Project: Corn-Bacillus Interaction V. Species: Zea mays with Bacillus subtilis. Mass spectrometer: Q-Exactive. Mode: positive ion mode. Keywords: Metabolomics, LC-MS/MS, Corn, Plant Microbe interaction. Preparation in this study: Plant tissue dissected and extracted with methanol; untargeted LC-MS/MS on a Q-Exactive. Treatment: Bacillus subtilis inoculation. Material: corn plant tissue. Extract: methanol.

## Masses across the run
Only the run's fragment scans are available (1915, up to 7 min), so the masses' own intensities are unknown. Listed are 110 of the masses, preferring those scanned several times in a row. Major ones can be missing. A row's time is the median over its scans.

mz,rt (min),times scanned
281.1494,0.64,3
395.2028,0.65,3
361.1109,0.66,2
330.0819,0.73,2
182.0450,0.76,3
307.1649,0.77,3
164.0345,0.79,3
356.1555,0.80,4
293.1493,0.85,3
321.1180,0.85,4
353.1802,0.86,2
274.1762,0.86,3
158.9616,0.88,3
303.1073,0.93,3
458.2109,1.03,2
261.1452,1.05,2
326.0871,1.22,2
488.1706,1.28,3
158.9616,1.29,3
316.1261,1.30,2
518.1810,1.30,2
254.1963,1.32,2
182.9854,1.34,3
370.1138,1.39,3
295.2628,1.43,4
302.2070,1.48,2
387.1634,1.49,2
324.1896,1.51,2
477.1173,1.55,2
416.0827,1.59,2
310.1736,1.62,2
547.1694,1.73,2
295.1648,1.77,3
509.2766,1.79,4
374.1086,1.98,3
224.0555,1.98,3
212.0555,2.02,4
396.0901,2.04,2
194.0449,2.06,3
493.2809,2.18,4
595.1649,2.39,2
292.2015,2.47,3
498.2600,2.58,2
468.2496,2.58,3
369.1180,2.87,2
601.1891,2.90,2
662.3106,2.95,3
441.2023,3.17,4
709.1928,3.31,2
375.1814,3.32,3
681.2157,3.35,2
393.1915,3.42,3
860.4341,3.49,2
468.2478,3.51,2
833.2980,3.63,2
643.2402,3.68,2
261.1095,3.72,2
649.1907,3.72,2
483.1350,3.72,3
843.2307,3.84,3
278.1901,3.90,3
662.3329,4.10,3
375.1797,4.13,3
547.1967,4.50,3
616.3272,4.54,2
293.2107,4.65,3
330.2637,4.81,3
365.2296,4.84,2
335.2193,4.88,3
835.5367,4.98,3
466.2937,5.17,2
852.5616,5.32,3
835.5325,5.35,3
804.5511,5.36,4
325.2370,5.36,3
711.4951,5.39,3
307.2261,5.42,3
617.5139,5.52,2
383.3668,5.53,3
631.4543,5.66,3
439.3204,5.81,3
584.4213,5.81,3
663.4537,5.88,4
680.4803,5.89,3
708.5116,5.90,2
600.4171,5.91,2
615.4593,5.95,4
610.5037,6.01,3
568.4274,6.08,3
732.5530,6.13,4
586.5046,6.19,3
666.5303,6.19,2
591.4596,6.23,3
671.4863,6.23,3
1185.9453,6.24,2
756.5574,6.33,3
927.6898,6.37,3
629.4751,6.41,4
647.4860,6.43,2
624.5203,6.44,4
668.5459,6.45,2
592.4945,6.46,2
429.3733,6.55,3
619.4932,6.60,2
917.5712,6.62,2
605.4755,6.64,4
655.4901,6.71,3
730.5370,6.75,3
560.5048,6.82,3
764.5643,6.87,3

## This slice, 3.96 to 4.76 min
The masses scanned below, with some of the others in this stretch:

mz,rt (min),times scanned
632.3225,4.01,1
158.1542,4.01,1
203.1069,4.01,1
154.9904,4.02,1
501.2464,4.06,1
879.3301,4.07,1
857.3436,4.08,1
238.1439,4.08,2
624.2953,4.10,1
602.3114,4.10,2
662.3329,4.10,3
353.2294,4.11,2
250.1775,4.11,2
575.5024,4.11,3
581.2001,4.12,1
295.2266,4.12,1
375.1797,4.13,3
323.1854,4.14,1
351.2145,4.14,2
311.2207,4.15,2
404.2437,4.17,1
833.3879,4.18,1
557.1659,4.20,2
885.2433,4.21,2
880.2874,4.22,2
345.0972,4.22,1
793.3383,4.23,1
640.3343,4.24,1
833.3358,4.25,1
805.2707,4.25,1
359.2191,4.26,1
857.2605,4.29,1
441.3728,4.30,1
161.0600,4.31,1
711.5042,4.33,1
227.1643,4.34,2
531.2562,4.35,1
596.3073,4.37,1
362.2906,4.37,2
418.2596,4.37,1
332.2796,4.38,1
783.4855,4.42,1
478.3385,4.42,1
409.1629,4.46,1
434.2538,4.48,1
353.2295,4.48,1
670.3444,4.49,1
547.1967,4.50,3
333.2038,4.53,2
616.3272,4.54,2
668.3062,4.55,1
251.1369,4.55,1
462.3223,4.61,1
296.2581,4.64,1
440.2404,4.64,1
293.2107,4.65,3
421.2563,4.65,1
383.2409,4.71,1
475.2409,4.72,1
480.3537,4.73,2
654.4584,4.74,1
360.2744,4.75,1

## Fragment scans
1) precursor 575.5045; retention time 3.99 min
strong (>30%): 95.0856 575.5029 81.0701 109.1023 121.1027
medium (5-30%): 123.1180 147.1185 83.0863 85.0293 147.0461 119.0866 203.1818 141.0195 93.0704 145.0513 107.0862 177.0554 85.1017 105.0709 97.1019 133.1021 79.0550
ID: C37H67O4+; most likely C37H68O5 as [M+H-H2O]+. No structure assigned.
Fragment ions:
575.5029 = C37H67O4+ (precursor)
177.0554 = C10H9O3+
133.1021 = C10H13+
119.0866 = C9H11+
109.1023 = C8H13+
107.0862 = C8H11+
105.0709 = C8H9+
97.1019 = C7H13+
95.0856 = C7H11+
93.0704 = C7H9+
85.1017 = C6H13+
85.0293 = C4H5O2+
83.0863 = C6H11+
81.0701 = C6H9+
79.0550 = C6H7+

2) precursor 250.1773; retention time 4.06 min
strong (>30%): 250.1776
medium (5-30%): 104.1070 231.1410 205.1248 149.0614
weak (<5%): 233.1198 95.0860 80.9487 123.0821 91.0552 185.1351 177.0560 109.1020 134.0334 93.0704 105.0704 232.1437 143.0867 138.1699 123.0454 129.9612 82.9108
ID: Ion formula C13H25NNaO2+; adduct and structure open. Another ion of the same compound would help confirm this.

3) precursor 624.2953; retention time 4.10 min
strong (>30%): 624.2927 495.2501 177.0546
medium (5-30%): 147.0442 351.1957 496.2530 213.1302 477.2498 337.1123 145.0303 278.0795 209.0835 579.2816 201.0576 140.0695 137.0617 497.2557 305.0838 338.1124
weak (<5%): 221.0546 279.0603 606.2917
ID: Ion formula probably C28H47N3NaO9S+. This scan alone may not settle the call.
Fragment ions:
624.2927 = C28H47N3NaO9S+ (precursor)
495.2501 = C23H40N2NaO6S+ (loss of C5H7NO3)
337.1123 = C17H21O5S+
213.1302 = C12H21OS+
209.0835 = C8H17O4S+
201.0576 = C9H13O3S+
177.0546 = C10H9O3+
147.0442 = C9H7O2+
140.0695 = C7H10NO2+

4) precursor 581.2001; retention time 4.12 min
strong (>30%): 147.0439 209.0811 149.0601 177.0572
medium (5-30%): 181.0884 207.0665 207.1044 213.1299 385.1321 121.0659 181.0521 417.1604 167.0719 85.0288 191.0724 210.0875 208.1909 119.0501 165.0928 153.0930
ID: Ion formula probably C31H33O11+.
Fragment ions:
209.0811 = C11H13O4+
207.0665 = C11H11O4+
149.0601 = C9H9O2+
147.0439 = C9H7O2+
121.0659 = C8H9O+
119.0501 = C8H7O+
85.0288 = C4H5O2+

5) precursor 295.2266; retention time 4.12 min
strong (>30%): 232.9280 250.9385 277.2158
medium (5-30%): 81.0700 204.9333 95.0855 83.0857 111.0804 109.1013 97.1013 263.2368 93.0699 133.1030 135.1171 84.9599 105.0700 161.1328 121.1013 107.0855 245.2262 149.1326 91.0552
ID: Ion formula probably C18H31O3+.

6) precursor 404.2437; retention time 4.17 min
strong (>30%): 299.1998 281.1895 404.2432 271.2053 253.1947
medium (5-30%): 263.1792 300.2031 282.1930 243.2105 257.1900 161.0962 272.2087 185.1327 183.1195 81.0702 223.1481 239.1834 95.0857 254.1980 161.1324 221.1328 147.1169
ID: Ion formula C23H34NO5+; adduct and structure open.
Fragment ions:
404.2432 = C23H34NO5+ (precursor)
299.1998 = C20H27O2+ (loss of C3H7NO3)
281.1895 = C20H25O+ (loss of C3H9NO4)
271.2053 = C19H27O+ (loss of C4H7NO4)
263.1792 = C20H23+
257.1900 = C18H25O+ (loss of C5H9NO4)
253.1947 = C19H25+ (loss of C4H9NO5)
243.2105 = C18H27+ (loss of C5H7NO5)
223.1481 = C17H19+ (loss of C6H15NO5)
221.1328 = C17H17+
185.1327 = C14H17+
161.1324 = C12H17+
161.0962 = C11H13O+
147.1169 = C11H15+
95.0857 = C7H11+
81.0702 = C6H9+

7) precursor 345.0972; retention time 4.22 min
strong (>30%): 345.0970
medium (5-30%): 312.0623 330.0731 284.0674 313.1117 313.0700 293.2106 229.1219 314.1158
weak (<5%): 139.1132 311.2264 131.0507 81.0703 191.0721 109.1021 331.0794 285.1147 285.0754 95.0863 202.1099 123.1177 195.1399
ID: C18H17O7+; most likely C18H16O7 as [M+H]+. No structure assigned.
Structure candidates for C18H16O7 [M+H]+, most likely first:
Eupatorin, COc1ccc(-c2cc(=O)c3c(O)c(OC)c(OC)cc3o2)cc1O (0.20)
COc1ccc(-c2coc3cc(OC)c(O)c(OC)c3c2=O)cc1O (0.05)
Vavain, COc1cc(O)c2c(=O)c(-c3cc(O)c(OC)c(OC)c3)coc2c1 (0.03)
none of these (0.72)
Fragment ions:
345.0970 = C18H17O7+ (precursor)
330.0731 = C17H14O7+•
313.0700 = C17H13O6+ (loss of CH4O)
312.0623 = C17H12O6+•
285.0754 = C16H13O5+ (loss of C2H4O2)
284.0674 = C16H12O5+•
229.1219 = C15H17O2+ (loss of C3O5)
95.0863 = C7H11+
81.0703 = C6H9+

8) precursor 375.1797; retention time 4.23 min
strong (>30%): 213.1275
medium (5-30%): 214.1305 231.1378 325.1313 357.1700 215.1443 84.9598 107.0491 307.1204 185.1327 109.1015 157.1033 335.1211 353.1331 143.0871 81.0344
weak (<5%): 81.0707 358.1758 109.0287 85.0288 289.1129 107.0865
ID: Neutral losses: H2O to 357.1700, C6H10O5 to 213.1275. Small ions: 109.1015 C8H13+, 81.0344 C5H5O+. Formula: undetermined. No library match.

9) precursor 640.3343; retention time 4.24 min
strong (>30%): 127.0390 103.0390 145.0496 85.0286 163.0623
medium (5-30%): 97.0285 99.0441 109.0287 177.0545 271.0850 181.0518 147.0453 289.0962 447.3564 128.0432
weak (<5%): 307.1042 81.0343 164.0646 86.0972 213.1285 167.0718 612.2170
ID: Small ions: 103.0390 C4H7O3+, 85.0286 C4H5O2+. Formula: undetermined. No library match.

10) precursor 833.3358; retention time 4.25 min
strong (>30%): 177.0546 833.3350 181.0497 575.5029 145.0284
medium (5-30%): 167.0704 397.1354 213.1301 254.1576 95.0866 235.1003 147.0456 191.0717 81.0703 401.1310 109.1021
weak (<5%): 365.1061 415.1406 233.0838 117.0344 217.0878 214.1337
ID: Small ions: 109.1021 C8H13+, 95.0866 C7H11+, 81.0703 C6H9+. Formula: undetermined. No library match.

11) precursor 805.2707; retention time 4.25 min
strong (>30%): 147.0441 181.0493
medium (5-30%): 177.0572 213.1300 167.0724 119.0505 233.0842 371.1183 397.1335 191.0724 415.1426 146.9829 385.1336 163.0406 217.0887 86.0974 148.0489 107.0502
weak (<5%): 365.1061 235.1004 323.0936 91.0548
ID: Small ions: 107.0502 C7H7O+, 86.0974 C5H12N+. Formula: undetermined. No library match.

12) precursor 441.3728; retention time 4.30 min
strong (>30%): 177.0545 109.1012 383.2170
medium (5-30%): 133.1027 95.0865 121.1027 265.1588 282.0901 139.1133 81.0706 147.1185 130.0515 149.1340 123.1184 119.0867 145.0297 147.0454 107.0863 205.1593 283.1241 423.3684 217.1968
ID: Ion formula C30H49O2+; adduct and structure open. This scan alone may not settle the call. Much of the strong signal is not assigned to this ion.

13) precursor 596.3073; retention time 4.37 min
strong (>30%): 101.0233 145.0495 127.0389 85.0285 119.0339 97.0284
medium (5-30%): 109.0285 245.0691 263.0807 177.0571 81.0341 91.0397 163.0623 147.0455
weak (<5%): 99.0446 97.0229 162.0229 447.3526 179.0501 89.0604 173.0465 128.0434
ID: Ion formula C30H46NO11+; adduct and structure open.
Fragment ions:
263.0807 = C13H13NO5+•
245.0691 = C13H11NO4+•
177.0571 = C13H7N+•
145.0495 = C6H9O4+
127.0389 = C6H7O3+
119.0339 = C4H7O4+
109.0285 = C6H5O2+
101.0233 = C4H5O3+
99.0446 = C5H7O2+
97.0284 = C5H5O2+
91.0397 = C3H7O3+
85.0285 = C4H5O2+
81.0341 = C5H5O+

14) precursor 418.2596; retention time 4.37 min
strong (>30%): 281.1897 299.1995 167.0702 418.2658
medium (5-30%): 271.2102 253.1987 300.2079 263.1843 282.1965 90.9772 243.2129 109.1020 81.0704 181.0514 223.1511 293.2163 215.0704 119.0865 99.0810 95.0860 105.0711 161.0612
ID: Ion formula probably C24H36NO5+.
Fragment ions:
300.2079 = C20H28O2+•
299.1995 = C20H27O2+ (loss of C4H9NO3)
282.1965 = C20H26O+•
281.1897 = C20H25O+ (loss of C4H11NO4)
263.1843 = C13H27O5+ (loss of C11H9N)
215.0704 = C13H11O3+
181.0514 = C12H7NO+•
167.0702 = C9H11O3+
119.0865 = C9H11+
109.1020 = C8H13+
99.0810 = C6H11O+
95.0860 = C7H11+
81.0704 = C6H9+

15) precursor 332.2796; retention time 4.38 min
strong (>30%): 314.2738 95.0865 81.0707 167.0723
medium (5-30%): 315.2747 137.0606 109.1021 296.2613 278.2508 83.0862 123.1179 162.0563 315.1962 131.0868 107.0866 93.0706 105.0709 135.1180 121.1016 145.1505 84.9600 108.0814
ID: Small ions: 123.1179 C9H15+, 121.1016 C9H13+, 109.1021 C8H13+, 108.0814 C7H10N+, 107.0866 C8H11+, 105.0709 C8H9+, 95.0865 C7H11+, 93.0706 C7H9+, 83.0862 C6H11+, 81.0707 C6H9+. Formula: undetermined. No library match.

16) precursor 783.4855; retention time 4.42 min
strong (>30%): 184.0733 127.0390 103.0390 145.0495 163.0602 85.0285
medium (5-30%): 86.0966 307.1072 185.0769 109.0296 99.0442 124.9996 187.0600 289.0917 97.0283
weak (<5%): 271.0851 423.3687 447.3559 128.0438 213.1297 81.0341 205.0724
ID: Small ions: 103.0390 C4H7O3+, 86.0966 C5H12N+, 85.0285 C4H5O2+. Formula: undetermined. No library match.

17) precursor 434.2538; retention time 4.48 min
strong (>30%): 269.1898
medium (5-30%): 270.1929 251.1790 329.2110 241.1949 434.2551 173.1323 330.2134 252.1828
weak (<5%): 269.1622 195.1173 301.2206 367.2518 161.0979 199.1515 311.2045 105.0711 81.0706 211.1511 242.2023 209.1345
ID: Ion formula C24H36NO6+; adduct and structure open.
Fragment ions:
434.2551 = C24H36NO6+ (precursor)
329.2110 = C21H29O3+ (loss of C3H7NO3)
269.1898 = C19H25O+ (loss of C5H11NO5)
251.1790 = C19H23+ (loss of C5H13NO6)
241.1949 = C18H25+ (loss of C6H11NO6)
195.1173 = C15H15+
173.1323 = C13H17+

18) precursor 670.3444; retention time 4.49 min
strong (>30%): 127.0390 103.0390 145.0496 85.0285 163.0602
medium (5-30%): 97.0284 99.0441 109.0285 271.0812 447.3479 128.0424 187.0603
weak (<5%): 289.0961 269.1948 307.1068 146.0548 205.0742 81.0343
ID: Small ions: 103.0390 C4H7O3+, 85.0285 C4H5O2+. Formula: undetermined. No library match.

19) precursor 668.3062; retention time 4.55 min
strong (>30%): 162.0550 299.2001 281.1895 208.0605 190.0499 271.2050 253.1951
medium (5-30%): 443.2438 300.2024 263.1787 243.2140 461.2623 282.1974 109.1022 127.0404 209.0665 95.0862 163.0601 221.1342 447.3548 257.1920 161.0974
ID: Small ions: 109.1022 C8H13+, 95.0862 C7H11+. Formula: undetermined. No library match.

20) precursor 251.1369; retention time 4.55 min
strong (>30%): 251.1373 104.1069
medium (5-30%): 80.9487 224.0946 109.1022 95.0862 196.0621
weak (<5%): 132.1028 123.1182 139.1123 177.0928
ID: Small ions: 139.1123 C9H15O+, 132.1028 C6H14NO2+, 109.1022 C8H13+, 104.1069 C5H14NO+, 95.0862 C7H11+. Formula: undetermined. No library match.

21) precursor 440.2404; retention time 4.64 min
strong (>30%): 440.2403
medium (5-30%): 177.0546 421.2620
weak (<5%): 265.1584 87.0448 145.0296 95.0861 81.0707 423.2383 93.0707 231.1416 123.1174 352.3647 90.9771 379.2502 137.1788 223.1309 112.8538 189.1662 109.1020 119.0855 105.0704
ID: Small ions: 123.1174 C9H15+, 119.0855 C9H11+, 109.1020 C8H13+, 105.0704 C8H9+, 95.0861 C7H11+, 93.0707 C7H9+, 87.0448 C4H7O2+, 81.0707 C6H9+. Formula: undetermined. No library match.

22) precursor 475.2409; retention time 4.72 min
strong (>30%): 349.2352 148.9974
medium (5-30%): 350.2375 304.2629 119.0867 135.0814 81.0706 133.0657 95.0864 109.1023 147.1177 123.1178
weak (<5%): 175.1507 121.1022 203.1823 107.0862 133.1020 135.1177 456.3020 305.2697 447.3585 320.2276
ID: Ion formula probably C20H35N4O9+. The call may need more than this one scan.
Fragment ions:
349.2352 = C16H33N2O6+ (loss of C4H2N2O3)
147.1177 = C11H15+
135.1177 = C10H15+
135.0814 = C9H11O+
133.1020 = C10H13+
133.0657 = C9H9O+
123.1178 = C9H15+
121.1022 = C9H13+
119.0867 = C9H11+
109.1023 = C8H13+
107.0862 = C8H11+
95.0864 = C7H11+
81.0706 = C6H9+

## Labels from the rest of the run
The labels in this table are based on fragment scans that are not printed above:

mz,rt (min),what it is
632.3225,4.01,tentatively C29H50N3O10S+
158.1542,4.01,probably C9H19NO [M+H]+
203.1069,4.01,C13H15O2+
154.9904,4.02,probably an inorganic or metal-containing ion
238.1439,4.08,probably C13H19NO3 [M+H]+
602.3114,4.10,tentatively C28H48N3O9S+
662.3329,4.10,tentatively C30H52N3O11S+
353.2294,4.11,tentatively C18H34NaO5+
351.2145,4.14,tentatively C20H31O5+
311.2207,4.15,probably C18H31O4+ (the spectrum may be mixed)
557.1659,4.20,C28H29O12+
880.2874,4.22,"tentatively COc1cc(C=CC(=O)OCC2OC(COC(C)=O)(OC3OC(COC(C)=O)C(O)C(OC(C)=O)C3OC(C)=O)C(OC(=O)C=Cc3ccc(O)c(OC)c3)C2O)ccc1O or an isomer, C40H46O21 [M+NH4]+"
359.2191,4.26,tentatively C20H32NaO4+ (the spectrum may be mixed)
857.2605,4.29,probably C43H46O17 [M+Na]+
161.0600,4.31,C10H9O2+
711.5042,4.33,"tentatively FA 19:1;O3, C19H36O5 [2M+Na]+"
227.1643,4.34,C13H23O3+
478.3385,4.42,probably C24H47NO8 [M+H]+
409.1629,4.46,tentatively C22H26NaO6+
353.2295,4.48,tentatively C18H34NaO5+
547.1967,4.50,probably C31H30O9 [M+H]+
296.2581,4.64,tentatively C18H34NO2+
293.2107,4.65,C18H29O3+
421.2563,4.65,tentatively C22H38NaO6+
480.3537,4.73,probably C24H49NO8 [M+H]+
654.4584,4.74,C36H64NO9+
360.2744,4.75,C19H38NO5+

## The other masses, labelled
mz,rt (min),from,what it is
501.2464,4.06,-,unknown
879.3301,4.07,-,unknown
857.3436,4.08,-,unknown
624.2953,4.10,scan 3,tentatively C28H47N3NaO9S+
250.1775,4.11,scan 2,probably C13H25NNaO2+
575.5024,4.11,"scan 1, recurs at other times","probably C37H68O5 [M+H-H2O]+ (perhaps background, or a peak's tail)"
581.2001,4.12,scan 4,tentatively C31H33O11+
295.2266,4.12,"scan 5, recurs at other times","tentatively C18H31O3+ (perhaps background, or a peak's tail)"
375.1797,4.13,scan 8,unknown
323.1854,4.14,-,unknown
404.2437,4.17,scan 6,C23H34NO5+
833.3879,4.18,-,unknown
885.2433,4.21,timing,probably [M+Na]+ of the molecule that gives 880.2874 (C40H46O21)
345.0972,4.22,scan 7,probably C18H16O7 [M+H]+
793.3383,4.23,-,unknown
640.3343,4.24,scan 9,unknown
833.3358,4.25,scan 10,unknown
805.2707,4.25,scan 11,unknown
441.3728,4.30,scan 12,probably C30H49O2+ (the spectrum may be mixed)
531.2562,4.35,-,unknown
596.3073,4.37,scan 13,C30H46NO11+
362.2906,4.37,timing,probably [M+NH4]+ of the molecule that gives 711.5042 (tentatively FA 19:1;O3)
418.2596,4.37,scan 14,tentatively C24H36NO5+
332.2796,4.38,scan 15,unknown
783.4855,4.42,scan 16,unknown
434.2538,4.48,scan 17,C24H36NO6+
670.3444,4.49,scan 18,unknown
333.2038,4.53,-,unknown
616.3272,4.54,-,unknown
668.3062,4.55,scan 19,unknown
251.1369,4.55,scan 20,unknown
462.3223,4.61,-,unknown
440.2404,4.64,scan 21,unknown
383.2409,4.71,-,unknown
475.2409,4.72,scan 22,tentatively C20H35N4O9+

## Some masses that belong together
- At 4.22 min, 2 masses probably come from one molecule, tentatively COc1cc(C=CC(=O)OCC2OC(COC(C)=O)(OC3OC(COC(C)=O)C(O)C(OC(C)=O)C3OC(C)=O)C(OC(=O)C=Cc3ccc(O)c(OC)c3)C2O)ccc1O or an isomer (C40H46O21): 880.2874 [M+NH4]+ and 885.2433 [M+Na]+.
- At 4.33 min, 2 masses probably come from one molecule, tentatively FA 19:1;O3 (C19H36O5): 711.5042 [2M+Na]+ and 362.2906 [M+NH4]+.